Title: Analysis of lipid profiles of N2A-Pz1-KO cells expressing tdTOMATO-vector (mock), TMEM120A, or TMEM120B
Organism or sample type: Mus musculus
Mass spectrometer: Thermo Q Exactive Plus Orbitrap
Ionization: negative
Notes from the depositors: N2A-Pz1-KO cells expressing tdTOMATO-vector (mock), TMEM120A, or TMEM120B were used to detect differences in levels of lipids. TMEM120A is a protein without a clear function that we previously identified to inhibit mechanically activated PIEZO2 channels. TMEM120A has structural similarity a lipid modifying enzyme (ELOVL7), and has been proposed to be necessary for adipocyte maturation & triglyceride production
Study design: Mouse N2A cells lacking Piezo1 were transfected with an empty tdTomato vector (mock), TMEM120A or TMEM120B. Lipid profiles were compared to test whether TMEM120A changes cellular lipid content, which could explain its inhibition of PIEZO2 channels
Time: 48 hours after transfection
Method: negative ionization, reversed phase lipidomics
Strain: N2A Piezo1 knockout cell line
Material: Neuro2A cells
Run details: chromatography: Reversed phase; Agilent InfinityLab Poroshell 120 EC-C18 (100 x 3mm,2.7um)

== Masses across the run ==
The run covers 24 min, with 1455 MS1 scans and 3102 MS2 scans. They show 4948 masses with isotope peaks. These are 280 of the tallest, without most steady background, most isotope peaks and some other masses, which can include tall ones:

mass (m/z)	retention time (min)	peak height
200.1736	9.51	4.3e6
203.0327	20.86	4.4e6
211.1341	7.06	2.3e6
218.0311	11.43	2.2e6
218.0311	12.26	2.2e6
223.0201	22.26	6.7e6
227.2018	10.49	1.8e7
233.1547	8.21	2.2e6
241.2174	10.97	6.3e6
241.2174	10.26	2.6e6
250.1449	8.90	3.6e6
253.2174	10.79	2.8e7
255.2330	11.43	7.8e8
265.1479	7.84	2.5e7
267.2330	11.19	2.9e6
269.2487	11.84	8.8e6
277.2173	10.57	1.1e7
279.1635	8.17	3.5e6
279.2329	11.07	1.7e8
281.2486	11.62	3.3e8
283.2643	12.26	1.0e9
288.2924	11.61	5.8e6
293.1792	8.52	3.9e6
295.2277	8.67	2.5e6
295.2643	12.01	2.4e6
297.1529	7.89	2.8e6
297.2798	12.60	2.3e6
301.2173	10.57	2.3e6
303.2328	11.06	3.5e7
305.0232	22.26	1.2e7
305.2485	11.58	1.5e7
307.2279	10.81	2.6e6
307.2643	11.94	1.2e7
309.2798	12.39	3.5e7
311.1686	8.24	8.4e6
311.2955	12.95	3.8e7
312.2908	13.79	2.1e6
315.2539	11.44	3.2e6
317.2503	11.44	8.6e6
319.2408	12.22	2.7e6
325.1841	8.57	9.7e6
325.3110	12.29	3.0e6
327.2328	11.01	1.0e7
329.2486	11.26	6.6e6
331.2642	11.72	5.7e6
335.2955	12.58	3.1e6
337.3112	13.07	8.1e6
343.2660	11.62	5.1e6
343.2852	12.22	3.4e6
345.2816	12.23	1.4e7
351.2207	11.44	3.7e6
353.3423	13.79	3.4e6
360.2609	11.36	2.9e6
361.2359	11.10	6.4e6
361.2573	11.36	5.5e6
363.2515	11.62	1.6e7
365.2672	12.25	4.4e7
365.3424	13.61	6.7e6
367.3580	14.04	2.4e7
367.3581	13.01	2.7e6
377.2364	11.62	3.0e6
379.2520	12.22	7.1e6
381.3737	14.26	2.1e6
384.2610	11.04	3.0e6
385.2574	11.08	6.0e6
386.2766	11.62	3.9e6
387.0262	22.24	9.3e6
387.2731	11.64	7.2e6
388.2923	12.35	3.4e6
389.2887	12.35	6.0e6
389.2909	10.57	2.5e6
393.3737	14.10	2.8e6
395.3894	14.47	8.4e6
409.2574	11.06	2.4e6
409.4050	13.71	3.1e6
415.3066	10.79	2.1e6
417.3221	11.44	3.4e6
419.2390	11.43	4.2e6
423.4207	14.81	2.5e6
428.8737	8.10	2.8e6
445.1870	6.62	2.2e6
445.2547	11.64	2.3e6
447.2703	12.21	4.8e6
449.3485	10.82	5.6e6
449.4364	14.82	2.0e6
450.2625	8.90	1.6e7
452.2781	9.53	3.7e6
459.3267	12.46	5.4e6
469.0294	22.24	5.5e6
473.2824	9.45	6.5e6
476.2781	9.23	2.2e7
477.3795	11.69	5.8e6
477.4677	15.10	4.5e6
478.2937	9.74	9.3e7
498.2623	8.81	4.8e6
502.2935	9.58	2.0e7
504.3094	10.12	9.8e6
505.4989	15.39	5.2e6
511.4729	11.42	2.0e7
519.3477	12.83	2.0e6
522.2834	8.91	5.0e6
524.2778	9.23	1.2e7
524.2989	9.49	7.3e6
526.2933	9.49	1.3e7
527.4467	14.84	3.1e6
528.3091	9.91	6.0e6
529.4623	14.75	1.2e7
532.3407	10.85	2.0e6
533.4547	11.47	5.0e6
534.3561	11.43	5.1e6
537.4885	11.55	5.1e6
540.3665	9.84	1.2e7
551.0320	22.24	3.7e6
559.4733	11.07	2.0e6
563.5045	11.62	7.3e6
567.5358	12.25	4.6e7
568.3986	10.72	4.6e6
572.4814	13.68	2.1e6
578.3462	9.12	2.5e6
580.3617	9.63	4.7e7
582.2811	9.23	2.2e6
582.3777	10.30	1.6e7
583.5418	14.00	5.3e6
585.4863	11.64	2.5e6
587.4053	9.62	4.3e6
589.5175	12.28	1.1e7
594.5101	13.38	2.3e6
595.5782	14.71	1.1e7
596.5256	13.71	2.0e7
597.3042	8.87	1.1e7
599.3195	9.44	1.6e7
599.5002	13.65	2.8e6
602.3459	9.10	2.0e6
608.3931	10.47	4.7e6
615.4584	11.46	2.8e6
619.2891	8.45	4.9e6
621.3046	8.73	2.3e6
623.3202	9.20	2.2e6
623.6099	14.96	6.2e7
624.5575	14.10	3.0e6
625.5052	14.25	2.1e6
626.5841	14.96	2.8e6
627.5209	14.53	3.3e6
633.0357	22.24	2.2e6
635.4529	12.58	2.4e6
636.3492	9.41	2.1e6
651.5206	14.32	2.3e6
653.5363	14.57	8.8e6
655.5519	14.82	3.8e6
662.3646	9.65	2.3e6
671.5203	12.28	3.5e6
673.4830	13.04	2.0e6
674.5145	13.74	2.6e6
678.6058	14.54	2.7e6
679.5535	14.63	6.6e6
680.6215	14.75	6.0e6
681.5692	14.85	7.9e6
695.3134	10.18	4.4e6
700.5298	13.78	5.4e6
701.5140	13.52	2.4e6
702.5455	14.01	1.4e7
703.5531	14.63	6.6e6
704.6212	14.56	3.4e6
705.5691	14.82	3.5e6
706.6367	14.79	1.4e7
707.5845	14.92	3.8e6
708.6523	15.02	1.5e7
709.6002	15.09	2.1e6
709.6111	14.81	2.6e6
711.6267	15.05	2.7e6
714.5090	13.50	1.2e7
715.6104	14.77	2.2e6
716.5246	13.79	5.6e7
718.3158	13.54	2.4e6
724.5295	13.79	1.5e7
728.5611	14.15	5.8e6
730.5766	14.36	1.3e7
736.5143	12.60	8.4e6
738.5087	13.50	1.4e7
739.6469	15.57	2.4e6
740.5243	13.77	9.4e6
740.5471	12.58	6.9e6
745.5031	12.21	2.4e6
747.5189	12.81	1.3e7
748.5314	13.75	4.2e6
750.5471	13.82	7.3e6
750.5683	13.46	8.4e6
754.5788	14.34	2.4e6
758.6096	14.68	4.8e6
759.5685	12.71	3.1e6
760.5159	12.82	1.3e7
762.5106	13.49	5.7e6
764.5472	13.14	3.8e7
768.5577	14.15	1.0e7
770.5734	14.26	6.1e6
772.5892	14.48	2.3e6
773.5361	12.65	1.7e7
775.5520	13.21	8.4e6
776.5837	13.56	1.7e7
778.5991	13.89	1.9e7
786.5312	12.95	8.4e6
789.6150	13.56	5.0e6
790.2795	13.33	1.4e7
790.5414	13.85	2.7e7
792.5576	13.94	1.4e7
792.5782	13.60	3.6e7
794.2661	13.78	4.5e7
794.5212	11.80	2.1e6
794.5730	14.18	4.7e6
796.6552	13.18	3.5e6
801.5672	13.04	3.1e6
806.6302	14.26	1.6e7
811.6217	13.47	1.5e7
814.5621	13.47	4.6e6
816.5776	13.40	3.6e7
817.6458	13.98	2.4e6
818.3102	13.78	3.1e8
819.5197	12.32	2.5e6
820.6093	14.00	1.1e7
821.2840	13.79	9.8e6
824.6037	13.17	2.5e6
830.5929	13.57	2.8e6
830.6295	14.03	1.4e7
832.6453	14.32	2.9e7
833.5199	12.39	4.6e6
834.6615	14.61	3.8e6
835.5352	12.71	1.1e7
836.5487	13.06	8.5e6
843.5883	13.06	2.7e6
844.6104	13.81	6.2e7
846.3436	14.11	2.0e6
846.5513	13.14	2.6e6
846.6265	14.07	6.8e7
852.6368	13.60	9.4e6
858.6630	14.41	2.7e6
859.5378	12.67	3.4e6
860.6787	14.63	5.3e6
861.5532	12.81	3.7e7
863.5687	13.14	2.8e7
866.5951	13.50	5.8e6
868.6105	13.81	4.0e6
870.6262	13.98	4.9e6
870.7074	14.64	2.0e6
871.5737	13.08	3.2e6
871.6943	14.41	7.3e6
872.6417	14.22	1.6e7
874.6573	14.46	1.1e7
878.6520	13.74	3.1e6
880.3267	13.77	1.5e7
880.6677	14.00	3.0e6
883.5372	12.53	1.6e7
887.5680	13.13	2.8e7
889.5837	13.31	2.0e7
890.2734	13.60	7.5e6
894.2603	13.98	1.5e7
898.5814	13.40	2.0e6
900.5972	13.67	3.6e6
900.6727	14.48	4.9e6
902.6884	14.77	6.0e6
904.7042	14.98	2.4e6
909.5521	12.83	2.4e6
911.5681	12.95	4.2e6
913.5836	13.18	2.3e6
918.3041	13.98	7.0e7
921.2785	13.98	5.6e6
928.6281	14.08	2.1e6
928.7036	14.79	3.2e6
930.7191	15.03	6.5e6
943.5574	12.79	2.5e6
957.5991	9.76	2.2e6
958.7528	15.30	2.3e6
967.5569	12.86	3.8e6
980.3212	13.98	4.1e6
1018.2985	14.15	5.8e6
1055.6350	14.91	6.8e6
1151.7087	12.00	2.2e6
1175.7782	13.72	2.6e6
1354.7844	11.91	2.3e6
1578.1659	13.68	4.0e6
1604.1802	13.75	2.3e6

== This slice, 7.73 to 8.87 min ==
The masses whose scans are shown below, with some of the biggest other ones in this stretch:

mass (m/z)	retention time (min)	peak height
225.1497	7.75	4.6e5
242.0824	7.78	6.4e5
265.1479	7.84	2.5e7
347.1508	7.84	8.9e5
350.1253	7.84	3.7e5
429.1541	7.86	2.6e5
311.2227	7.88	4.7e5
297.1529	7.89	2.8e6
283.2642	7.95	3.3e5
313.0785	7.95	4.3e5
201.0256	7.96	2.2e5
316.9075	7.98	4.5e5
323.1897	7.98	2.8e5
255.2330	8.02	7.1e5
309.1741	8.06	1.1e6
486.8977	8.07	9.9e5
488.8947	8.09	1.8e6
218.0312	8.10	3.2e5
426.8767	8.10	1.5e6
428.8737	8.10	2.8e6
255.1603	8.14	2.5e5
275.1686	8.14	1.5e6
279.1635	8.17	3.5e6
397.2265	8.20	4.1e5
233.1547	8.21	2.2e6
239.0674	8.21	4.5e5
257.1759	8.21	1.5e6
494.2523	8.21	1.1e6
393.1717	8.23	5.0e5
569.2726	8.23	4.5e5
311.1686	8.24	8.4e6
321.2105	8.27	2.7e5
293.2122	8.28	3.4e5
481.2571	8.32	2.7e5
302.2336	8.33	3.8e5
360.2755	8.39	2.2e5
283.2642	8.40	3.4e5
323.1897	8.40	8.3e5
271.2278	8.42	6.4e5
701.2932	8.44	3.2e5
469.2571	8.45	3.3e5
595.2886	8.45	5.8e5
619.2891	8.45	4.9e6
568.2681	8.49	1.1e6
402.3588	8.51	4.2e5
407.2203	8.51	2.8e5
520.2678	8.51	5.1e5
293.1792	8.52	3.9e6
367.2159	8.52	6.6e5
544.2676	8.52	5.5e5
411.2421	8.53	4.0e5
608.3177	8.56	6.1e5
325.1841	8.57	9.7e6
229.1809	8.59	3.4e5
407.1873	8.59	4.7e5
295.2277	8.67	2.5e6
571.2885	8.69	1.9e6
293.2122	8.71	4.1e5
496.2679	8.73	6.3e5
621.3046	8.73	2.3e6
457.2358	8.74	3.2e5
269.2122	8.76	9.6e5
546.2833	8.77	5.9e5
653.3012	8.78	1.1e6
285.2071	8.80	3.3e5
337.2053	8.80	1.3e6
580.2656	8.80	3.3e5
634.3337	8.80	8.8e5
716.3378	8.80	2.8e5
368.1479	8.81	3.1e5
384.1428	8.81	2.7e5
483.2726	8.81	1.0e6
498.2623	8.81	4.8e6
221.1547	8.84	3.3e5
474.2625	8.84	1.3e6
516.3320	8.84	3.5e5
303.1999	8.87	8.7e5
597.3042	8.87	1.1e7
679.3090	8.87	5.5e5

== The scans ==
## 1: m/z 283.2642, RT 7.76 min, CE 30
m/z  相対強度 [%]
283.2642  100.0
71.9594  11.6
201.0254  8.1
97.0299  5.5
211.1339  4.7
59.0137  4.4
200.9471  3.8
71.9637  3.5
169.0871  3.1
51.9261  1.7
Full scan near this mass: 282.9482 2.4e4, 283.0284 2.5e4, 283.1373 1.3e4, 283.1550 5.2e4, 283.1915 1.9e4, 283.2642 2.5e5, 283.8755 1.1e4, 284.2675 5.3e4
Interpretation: Tentative composition C18H35O2-.

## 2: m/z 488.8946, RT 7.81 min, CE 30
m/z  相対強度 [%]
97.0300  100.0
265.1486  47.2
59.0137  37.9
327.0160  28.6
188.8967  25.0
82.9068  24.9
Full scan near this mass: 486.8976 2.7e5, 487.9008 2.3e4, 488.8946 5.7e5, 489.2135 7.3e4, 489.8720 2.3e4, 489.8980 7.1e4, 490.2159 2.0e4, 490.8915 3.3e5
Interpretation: Fragments with one fitting formula: 97.0300 C5H5O2-, 59.0137 C2H3O2-.

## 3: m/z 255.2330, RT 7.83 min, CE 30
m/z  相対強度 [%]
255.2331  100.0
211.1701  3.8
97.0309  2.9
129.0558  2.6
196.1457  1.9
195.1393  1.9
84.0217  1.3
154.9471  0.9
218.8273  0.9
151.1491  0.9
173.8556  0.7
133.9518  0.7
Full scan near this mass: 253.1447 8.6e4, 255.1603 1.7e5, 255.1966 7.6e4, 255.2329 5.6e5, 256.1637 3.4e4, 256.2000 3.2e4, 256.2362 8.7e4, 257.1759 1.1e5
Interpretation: C16H31O2-; most likely C16H32O2 as [M-H]-. No structure assigned.

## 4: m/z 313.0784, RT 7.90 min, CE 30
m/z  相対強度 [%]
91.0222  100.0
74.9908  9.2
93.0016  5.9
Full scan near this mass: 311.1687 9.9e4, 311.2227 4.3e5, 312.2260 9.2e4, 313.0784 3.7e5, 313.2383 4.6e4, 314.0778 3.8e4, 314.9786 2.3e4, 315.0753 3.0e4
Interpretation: Candidate ion formulas, none certain: C14H18ClN2O2S-, score 0.24.

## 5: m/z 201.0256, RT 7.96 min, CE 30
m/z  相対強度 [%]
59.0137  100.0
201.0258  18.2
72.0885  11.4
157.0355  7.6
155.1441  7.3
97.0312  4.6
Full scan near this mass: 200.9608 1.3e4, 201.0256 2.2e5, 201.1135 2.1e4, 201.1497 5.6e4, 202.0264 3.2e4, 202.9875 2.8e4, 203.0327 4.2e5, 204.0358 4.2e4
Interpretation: Candidate ion formulas, none certain: C5H5N4O5-, score 0.12.

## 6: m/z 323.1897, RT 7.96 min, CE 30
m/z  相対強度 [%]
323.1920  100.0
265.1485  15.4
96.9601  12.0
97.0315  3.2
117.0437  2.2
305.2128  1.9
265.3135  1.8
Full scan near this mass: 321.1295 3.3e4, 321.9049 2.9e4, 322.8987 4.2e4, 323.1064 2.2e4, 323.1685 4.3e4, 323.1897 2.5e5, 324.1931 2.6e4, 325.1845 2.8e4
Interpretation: Tentative composition C15H31O5S-.
Assigned peaks:
- 323.1920: precursor
- 265.1485: C12H25O4S- loss of C3H6O
- 96.9601: HO4S-

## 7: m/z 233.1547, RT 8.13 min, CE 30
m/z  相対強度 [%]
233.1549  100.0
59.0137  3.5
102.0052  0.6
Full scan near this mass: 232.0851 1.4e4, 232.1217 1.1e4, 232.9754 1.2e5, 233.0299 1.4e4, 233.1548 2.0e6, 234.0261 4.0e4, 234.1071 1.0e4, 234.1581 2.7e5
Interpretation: Ion formula C15H21O2-; adduct and structure open. This scan alone may not settle the call.
Assigned peaks:
- 233.1549: precursor
- 59.0137: C2H3O2-

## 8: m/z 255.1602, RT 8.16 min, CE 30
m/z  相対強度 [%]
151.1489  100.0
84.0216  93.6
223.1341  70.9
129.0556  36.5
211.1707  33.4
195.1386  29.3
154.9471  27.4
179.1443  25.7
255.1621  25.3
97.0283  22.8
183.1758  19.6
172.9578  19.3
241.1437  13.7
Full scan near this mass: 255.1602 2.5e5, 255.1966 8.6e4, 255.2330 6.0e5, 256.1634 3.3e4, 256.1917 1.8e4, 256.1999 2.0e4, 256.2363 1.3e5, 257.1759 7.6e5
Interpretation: Ion formula C14H23O4-; adduct and structure open.
Assigned peaks:
- 255.1621: precursor
- 241.1437: C13H21O4- loss of CH2
- 223.1341: C13H19O3- loss of CH4O
- 211.1707: C13H23O2- loss of CO2
- 195.1386: C12H19O2- loss of C2H4O2
- 183.1758: C12H23O- loss of C2O3
- 179.1443: C12H19O- loss of C2H4O3
- 151.1489: C11H19-
- 129.0556: C6H9O3-

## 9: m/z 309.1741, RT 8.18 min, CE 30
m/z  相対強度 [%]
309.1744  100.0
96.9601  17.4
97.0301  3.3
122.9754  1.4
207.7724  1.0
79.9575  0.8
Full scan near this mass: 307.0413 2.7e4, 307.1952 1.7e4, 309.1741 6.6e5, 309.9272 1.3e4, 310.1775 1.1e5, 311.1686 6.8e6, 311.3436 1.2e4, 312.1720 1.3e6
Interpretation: [M-H]- of C14H30O5S; probably C12-ae1s (tentative), CCCCCCCCCCCCOCCOS(=O)(=O)O or a near isomer.
Assigned peaks:
- 309.1744: precursor
- 122.9754: C2H3O4S-
- 97.0301: C5H5O2-
- 96.9601: HO4S-

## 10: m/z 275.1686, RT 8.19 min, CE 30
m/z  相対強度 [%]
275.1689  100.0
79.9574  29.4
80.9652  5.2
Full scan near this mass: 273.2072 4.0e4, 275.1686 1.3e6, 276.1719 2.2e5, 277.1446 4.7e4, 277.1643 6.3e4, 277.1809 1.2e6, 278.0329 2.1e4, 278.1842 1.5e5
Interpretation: C14H27O3S-; most likely C14H28O3S as [M-H]-. No structure assigned. Likely class: Organic sulfonic acids and derivatives.
Assigned peaks:
- 275.1689: precursor
- 80.9652: HO3S-
Candidates for C14H28O3S [M-H]-, with the chance of each:
- tetradec-1-ene-1-sulfonic acid, CCCCCCCCCCCCC=CS(=O)(=O)O, p=44%
- not listed, p=56%

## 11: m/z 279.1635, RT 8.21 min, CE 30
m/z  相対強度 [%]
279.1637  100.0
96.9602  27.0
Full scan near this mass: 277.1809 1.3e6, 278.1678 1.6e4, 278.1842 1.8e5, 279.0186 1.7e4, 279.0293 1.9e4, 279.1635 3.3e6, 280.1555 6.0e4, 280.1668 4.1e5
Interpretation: C13H27O4S-; most likely C13H28O4S as [M-H]-. No structure assigned. Likely class: Organic sulfuric acids and derivatives.
Assigned peaks:
- 279.1637: precursor
- 96.9602: HO4S-
Candidates for C13H28O4S [M-H]-, with the chance of each:
- tridecyl hydrogen sulfate, CCCCCCCCCCCCCOS(=O)(=O)O, p=14%
- not listed, p=86%

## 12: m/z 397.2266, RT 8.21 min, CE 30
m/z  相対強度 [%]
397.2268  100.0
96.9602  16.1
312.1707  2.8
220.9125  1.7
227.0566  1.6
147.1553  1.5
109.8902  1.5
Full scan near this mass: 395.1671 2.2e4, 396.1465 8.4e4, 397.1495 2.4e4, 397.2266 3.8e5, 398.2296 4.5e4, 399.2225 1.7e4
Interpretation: Tentative composition C18H37O7S-.
Assigned peaks:
- 397.2268: precursor
- 96.9602: HO4S-
Candidates for C18H38O7S [M-H]-, with the chance of each:
- 2-[2-(2-dodecoxyethoxy)ethoxy]ethyl hydrogen sulfate, CCCCCCCCCCCCOCCOCCOCCOS(=O)(=O)O, p=16%
- 9,10,18-trihydroxyoctadecan-8-yl hydrogen sulfate, CCCCCCCC(OS(=O)(=O)O)C(O)C(O)CCCCCCCCO, p=4%
- not listed, p=80%

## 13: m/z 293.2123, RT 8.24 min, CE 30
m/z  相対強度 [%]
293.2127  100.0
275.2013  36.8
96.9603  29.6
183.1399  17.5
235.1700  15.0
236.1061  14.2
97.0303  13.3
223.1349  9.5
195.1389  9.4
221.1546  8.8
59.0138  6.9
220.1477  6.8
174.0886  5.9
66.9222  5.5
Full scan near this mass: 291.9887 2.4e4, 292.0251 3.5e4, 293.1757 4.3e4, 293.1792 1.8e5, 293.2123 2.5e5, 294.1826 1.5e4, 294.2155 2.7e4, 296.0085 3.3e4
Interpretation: C18H29O3-; most likely C18H30O3 as [M-H]-. No structure assigned.
Assigned peaks:
- 293.2127: precursor
- 275.2013: C18H27O2- loss of H2O
- 235.1700: C15H23O2- loss of C3H6O
- 223.1349: C13H19O3- loss of C5H10
- 221.1546: C14H21O2- loss of C4H8O
- 220.1477: C14H20O2-•
- 195.1389: C12H19O2- loss of C6H10O
- 183.1399: C11H19O2-
- 97.0303: C5H5O2-
- 59.0138: C2H3O2-

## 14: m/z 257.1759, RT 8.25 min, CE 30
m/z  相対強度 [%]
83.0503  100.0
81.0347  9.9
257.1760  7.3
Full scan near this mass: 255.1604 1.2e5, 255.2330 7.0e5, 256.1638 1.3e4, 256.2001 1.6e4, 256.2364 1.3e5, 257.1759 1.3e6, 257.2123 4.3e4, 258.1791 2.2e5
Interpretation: C14H25O4-; most likely C14H26O4 as [M-H]-. No structure assigned.
Assigned peaks:
- 257.1760: precursor
- 83.0503: C5H7O-
- 81.0347: C5H5O-

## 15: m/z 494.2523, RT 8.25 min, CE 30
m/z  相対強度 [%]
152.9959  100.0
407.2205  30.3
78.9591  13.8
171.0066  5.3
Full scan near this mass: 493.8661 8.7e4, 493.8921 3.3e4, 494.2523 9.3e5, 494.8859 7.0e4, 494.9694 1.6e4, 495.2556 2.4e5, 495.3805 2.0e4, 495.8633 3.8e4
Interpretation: [M-H]- of LPS 16:1, C22H42NO9P.
Assigned peaks:
- 407.2205: C19H36O7P- loss of C3H5NO2
- 171.0066: C3H8O6P-
- 152.9959: C3H6O5P-
- 78.9591: O3P-

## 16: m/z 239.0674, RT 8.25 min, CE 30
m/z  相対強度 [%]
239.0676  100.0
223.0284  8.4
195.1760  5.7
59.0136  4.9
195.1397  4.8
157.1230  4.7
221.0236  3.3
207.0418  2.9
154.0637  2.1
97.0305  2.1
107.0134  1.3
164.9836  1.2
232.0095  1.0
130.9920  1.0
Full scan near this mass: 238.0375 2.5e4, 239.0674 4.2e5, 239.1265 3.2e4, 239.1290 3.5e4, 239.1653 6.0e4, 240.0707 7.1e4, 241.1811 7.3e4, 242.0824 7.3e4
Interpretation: Precursor loses CH4O to 207.0418. Fragments with one fitting formula: 97.0305 C5H5O2-, 59.0136 C2H3O2-.

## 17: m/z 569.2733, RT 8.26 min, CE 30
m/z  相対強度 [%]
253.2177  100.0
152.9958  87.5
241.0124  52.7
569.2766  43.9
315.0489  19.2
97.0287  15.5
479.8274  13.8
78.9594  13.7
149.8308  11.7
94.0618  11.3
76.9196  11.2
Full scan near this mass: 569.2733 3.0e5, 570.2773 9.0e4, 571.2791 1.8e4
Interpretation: LPI 16:1, C25H47O12P, [M-H]-; lysophosphatidylinositol by its class-specific fragments.
Assigned peaks:
- 569.2766: precursor
- 315.0489: C9H16O10P-
- 253.2177: C16H29O2-
- 241.0124: C6H10O8P-
- 152.9958: C3H6O5P-
- 97.0287: C5H5O2-
- 78.9594: O3P-

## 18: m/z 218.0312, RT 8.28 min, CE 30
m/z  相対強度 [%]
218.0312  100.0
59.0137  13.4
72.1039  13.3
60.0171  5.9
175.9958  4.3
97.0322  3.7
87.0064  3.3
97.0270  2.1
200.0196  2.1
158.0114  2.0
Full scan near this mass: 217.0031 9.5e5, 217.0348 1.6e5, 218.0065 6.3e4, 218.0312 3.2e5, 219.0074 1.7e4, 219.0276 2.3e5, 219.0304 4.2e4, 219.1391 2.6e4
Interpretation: Precursor loses H2O to 200.0196. Fragments with one fitting formula: 59.0137 C2H3O2-.

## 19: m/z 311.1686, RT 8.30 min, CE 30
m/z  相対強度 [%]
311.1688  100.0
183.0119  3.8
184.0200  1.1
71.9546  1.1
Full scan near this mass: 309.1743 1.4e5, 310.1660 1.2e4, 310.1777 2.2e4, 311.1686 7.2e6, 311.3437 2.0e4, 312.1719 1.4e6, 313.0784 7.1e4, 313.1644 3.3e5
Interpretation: C17H27O3S-; most likely C17H28O3S as [M-H]-. No structure assigned.
Assigned peaks:
- 311.1688: precursor
- 184.0200: C8H8O3S-•
- 183.0119: C8H7O3S-
Candidates for C17H28O3S [M-H]-, with the chance of each:
- 4-undecan-3-ylbenzenesulfonic acid, CCCCCCCCC(CC)c1ccc(S(=O)(=O)O)cc1, p=33%
- 4-undecylbenzenesulfonic acid, CCCCCCCCCCCc1ccc(S(=O)(=O)O)cc1, p=7%
- 4-undecan-2-ylbenzenesulfonic acid, CCCCCCCCCC(C)c1ccc(S(=O)(=O)O)cc1, p=5%
- C11-LAS, CCCCCCC(CCCC)c1ccc(S(=O)(=O)O)cc1, p=5%
- not listed, p=50%

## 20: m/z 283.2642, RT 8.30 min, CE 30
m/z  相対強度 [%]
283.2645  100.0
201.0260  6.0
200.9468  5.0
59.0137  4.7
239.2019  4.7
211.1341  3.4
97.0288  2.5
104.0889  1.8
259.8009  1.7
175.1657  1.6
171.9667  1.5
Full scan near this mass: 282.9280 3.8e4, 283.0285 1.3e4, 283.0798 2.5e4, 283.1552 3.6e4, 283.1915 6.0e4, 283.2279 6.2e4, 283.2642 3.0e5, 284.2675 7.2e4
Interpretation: C18H35O2-; most likely C18H36O2 as [M-H]-. No structure assigned.

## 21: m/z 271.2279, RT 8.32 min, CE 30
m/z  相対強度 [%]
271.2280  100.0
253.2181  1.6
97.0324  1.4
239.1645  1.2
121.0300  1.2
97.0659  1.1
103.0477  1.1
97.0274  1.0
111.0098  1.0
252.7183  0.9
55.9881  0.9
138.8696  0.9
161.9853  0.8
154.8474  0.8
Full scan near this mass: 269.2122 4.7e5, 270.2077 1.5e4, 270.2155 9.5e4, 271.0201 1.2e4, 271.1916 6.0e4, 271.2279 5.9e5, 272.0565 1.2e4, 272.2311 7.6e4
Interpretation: Tentative composition C16H31O3-.

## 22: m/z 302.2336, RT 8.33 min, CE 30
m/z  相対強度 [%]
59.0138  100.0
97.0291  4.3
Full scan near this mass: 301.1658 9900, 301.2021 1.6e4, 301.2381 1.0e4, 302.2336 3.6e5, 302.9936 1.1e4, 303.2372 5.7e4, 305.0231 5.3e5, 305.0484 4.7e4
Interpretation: Ion formula C16H32NO4-; adduct and structure open.
Assigned peaks:
- 97.0291: C5H5O2-
- 59.0138: C2H3O2-

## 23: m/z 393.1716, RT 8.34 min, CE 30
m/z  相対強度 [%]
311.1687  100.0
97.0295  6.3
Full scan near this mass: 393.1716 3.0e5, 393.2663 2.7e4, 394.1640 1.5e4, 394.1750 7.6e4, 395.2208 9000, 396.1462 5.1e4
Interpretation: Elutes with scan 19, and the two masses fit one molecule, C17H28O3S, as [M-H]- there and [M-H+CH3COONa]- here. So this ion is probably C19H30NaO5S-.
Assigned peaks:
- 311.1687: C17H27O3S- loss of C2H3NaO2
- 97.0295: C5H5O2-

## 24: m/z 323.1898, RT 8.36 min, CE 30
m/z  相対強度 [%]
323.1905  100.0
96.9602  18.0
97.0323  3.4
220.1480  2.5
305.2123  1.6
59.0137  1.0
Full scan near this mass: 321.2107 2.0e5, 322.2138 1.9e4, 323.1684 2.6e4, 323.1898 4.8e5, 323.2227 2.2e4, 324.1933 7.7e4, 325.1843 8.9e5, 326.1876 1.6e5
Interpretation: Candidate ion formulas, none certain: C15H31O5S-, score 0.63. Top candidate: [M-H]- of C15H32O5S. Under C15H31O5S-: fragment formulas: 96.9602 HO4S-, 59.0137 C2H3O2-.

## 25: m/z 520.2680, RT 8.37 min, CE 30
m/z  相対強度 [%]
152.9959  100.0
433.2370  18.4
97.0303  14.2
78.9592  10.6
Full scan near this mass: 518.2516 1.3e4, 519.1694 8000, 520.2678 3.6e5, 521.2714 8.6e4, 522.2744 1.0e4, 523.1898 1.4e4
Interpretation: Tentatively the lipid LPS 18:2 (C24H44NO9P, [M-H]-).
Assigned peaks:
- 433.2370: C21H38O7P- loss of C3H5NO2
- 152.9959: C3H6O5P-
- 97.0303: C5H5O2-
- 78.9592: O3P-

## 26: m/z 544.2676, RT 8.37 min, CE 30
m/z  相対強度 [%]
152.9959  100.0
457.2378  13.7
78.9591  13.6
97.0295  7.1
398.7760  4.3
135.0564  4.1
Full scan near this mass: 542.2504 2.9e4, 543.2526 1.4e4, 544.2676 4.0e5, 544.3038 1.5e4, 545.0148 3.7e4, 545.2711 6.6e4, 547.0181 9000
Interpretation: [M-H]- of LPS 20:4, C26H44NO9P.
Assigned peaks:
- 457.2378: C23H38O7P- loss of C3H5NO2
- 152.9959: C3H6O5P-
- 97.0295: C5H5O2-
- 78.9591: O3P-

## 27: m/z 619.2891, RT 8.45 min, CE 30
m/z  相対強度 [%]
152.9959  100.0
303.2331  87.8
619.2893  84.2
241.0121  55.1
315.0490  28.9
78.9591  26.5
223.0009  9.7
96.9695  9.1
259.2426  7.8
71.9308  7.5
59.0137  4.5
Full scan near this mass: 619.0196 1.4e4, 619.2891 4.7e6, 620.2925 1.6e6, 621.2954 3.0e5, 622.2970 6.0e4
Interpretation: [M-H]- of LPI 20:4, C29H49O12P (rule-based lipid annotation).
Assigned peaks:
- 619.2893: precursor
- 303.2331: C20H31O2-
- 259.2426: C19H31-
- 241.0121: C6H10O8P-
- 223.0009: C6H8O7P-
- 152.9959: C3H6O5P-
- 96.9695: H2O4P-
- 78.9591: O3P-
- 59.0137: C2H3O2-

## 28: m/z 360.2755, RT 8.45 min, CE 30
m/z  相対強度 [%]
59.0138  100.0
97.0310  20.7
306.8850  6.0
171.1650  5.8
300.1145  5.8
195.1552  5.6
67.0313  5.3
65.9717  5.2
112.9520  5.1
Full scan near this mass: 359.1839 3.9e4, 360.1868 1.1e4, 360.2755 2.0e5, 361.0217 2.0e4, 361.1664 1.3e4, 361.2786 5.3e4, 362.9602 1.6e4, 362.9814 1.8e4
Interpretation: Tentative composition C19H38NO5-.
Assigned peaks:
- 59.0138: C2H3O2-

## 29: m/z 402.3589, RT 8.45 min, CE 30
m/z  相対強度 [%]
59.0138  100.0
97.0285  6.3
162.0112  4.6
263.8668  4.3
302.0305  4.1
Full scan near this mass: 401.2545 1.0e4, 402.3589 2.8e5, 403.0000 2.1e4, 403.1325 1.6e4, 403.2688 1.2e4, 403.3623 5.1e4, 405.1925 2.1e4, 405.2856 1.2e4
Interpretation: Candidate ion formulas, none certain: C23H48NO4-, score 0.85. Top candidate: [M-H]- of C23H49NO4. Under C23H48NO4-: fragments: 97.0285 C5H5O2-, 59.0138 C2H3O2-.

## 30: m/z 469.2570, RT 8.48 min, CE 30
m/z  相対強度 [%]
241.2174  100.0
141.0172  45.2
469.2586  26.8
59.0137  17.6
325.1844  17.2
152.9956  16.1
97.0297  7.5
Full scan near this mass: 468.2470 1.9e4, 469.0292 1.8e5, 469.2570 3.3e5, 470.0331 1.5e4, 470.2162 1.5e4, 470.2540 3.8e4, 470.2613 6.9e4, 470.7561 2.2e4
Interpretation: Probably LPG 15:0, C21H43O9P, as [M-H]-.
Assigned peaks:
- 469.2586: precursor
- 241.2174: C15H29O2-
- 152.9956: C3H6O5P-
- 97.0297: C5H5O2-
- 59.0137: C2H3O2-

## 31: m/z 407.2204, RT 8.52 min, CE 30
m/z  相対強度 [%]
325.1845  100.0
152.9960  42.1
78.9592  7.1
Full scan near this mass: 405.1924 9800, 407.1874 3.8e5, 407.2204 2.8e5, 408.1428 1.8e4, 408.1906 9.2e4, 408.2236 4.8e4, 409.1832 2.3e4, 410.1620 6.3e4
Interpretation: Tentative composition C19H36O7P-. Much of the strong signal is not assigned to this ion. The spectrum may be mixed.

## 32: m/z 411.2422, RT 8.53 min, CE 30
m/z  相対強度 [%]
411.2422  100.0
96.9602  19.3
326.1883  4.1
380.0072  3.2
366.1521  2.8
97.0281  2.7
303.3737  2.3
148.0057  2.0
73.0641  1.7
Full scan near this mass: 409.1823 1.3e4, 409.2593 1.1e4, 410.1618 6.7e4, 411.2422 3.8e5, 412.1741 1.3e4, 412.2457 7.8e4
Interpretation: Tentative composition C19H39O7S-.
Assigned peaks:
- 411.2422: precursor
- 96.9602: HO4S-
Candidates for C19H40O7S [M-H]-, with the chance of each:
- 2-[2-(2-tridecoxyethoxy)ethoxy]ethyl hydrogen sulfate, CCCCCCCCCCCCCOCCOCCOCCOS(=O)(=O)O, p=42%
- not listed, p=58%

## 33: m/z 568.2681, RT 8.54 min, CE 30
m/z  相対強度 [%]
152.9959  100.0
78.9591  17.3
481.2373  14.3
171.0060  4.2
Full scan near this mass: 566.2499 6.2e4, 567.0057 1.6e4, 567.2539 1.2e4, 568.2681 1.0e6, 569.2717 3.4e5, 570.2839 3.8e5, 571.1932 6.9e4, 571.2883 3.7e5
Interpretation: Tentatively the lipid LPS 22:6 (C28H44NO9P, [M-H]-).
Assigned peaks:
- 481.2373: C25H38O7P- loss of C3H5NO2
- 171.0060: C3H8O6P-
- 152.9959: C3H6O5P-
- 78.9591: O3P-

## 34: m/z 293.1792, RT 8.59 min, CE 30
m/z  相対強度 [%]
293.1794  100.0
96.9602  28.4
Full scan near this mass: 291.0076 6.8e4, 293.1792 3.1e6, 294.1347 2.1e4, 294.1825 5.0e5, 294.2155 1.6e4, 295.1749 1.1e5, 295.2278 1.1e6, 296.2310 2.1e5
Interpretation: C14H29O4S-; most likely C14H30O4S as [M-H]-. No structure assigned. Likely class: Organic sulfuric acids and derivatives. This scan alone may not settle the call.
Assigned peaks:
- 293.1794: precursor
- 96.9602: HO4S-

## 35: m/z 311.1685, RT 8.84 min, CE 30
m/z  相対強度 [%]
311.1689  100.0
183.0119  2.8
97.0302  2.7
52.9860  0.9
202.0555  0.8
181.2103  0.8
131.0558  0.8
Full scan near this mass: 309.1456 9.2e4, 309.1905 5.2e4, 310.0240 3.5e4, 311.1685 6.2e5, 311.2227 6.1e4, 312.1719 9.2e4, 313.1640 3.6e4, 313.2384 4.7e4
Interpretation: Tentative composition C17H27O3S-.
Assigned peaks:
- 311.1689: precursor
- 183.0119: C8H7O3S-
- 97.0302: C5H5O2-
Candidates for C17H28O3S [M-H]-, with the chance of each:
- C11-LAS, CCCCCCC(CCCC)c1ccc(S(=O)(=O)O)cc1, p=16%
- 4-undecylbenzenesulfonic acid, CCCCCCCCCCCc1ccc(S(=O)(=O)O)cc1, p=7%
- 4-undecan-3-ylbenzenesulfonic acid, CCCCCCCCC(CC)c1ccc(S(=O)(=O)O)cc1, p=4%
- not listed, p=73%

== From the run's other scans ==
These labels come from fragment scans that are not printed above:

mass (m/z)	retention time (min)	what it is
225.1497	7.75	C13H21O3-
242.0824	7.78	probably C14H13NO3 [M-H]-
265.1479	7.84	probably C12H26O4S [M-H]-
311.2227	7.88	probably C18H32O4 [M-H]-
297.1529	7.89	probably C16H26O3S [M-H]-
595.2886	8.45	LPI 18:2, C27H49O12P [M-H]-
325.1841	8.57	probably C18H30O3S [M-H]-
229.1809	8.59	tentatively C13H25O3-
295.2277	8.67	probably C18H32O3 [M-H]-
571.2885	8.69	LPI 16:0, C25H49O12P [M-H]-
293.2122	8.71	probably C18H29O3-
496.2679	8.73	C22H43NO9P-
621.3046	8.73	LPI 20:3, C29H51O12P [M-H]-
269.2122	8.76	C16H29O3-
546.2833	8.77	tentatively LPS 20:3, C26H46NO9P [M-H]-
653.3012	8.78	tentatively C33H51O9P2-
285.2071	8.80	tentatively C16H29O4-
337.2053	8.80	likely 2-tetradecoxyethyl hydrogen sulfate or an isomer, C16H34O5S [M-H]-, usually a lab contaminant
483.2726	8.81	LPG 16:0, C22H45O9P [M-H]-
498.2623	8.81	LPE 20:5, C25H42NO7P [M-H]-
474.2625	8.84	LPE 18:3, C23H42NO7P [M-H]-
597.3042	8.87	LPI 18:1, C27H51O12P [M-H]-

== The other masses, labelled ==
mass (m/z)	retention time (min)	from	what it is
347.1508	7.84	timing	probably [M-H+CH3COONa]- of the molecule that gives 265.1479 (C12H26O4S)
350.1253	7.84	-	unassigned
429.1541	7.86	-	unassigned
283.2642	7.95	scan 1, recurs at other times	tentatively C18H35O2- (perhaps background, or a peak's tail)
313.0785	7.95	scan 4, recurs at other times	unassigned (perhaps background, or a peak's tail)
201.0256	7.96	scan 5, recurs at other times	unassigned (perhaps background, or a peak's tail)
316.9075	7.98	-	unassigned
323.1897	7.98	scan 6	tentatively C15H31O5S-
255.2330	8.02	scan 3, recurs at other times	probably C16H32O2 [M-H]- (perhaps background, or a peak's tail)
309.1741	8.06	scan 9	likely C12-ae1s (tentative) or an isomer, C14H30O5S [M-H]-, usually a lab contaminant
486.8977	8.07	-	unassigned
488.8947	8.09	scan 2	unassigned
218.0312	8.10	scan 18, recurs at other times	unassigned (perhaps background, or a peak's tail)
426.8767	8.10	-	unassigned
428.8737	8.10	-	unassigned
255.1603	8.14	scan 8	C14H23O4-
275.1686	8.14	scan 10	probably C14H28O3S [M-H]-
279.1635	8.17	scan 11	probably C13H28O4S [M-H]-
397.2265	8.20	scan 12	tentatively C18H37O7S-
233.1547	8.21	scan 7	probably C15H21O2-
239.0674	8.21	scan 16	unassigned
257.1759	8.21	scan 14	probably C14H26O4 [M-H]-
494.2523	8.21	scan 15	LPS 16:1, C22H42NO9P [M-H]-
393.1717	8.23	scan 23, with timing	probably [M-H+CH3COONa]- of the molecule that gives 311.1686 (C17H28O3S)
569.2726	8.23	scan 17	LPI 16:1, C25H47O12P [M-H]-
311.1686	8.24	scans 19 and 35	probably C17H28O3S [M-H]-
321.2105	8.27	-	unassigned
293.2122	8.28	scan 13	probably C18H30O3 [M-H]-
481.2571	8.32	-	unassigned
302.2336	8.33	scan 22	C16H32NO4-
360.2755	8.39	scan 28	tentatively C19H38NO5-
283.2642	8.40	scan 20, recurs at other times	probably C18H36O2 [M-H]- (perhaps background, or a peak's tail)
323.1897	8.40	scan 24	unassigned
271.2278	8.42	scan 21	tentatively C16H31O3-
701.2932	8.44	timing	probably [M-H+CH3COONa]- of the molecule that gives 619.2891 (LPI 20:4)
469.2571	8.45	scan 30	likely LPG 15:0, C21H43O9P [M-H]-
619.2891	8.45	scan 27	LPI 20:4, C29H49O12P [M-H]-
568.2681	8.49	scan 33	tentatively LPS 22:6, C28H44NO9P [M-H]-
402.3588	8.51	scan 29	unassigned
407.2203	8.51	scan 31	tentatively C19H36O7P- (the spectrum may be mixed)
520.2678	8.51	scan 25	tentatively LPS 18:2, C24H44NO9P [M-H]-
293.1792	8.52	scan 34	probably C14H30O4S [M-H]-
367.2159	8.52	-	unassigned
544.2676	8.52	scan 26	LPS 20:4, C26H44NO9P [M-H]-
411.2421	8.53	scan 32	tentatively C19H39O7S-
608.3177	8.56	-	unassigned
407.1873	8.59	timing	probably [M-H+CH3COONa]- of the molecule that gives 325.1841 (C18H30O3S)
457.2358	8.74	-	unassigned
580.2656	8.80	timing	probably [M-H+CH3COONa]- of the molecule that gives 498.2623 (LPE 20:5)
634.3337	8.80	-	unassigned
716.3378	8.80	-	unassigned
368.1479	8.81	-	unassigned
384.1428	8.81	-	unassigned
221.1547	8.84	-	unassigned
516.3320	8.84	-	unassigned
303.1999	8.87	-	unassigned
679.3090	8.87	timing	probably [M-H+CH3COONa]- of the molecule that gives 597.3042 (LPI 18:1)

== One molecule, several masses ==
- At 7.84 min, 2 masses probably come from one molecule, C12H26O4S: 265.1479 [M-H]- and 347.1508 [M-H+CH3COONa]-.
- At 8.24 min, 2 masses probably come from one molecule, C17H28O3S: 311.1686 [M-H]- and 393.1717 [M-H+CH3COONa]-.
- At 8.45 min, 2 masses probably come from one molecule, LPI 20:4 (C29H49O12P): 619.2891 [M-H]- and 701.2932 [M-H+CH3COONa]-.
- At 8.57 min, 2 masses probably come from one molecule, C18H30O3S: 325.1841 [M-H]- and 407.1873 [M-H+CH3COONa]-.
- At 8.81 min, 2 masses probably come from one molecule, LPE 20:5 (C25H42NO7P): 498.2623 [M-H]- and 580.2656 [M-H+CH3COONa]-.
- At 8.87 min, 2 masses probably come from one molecule, LPI 18:1 (C27H51O12P): 597.3042 [M-H]- and 679.3090 [M-H+CH3COONa]-.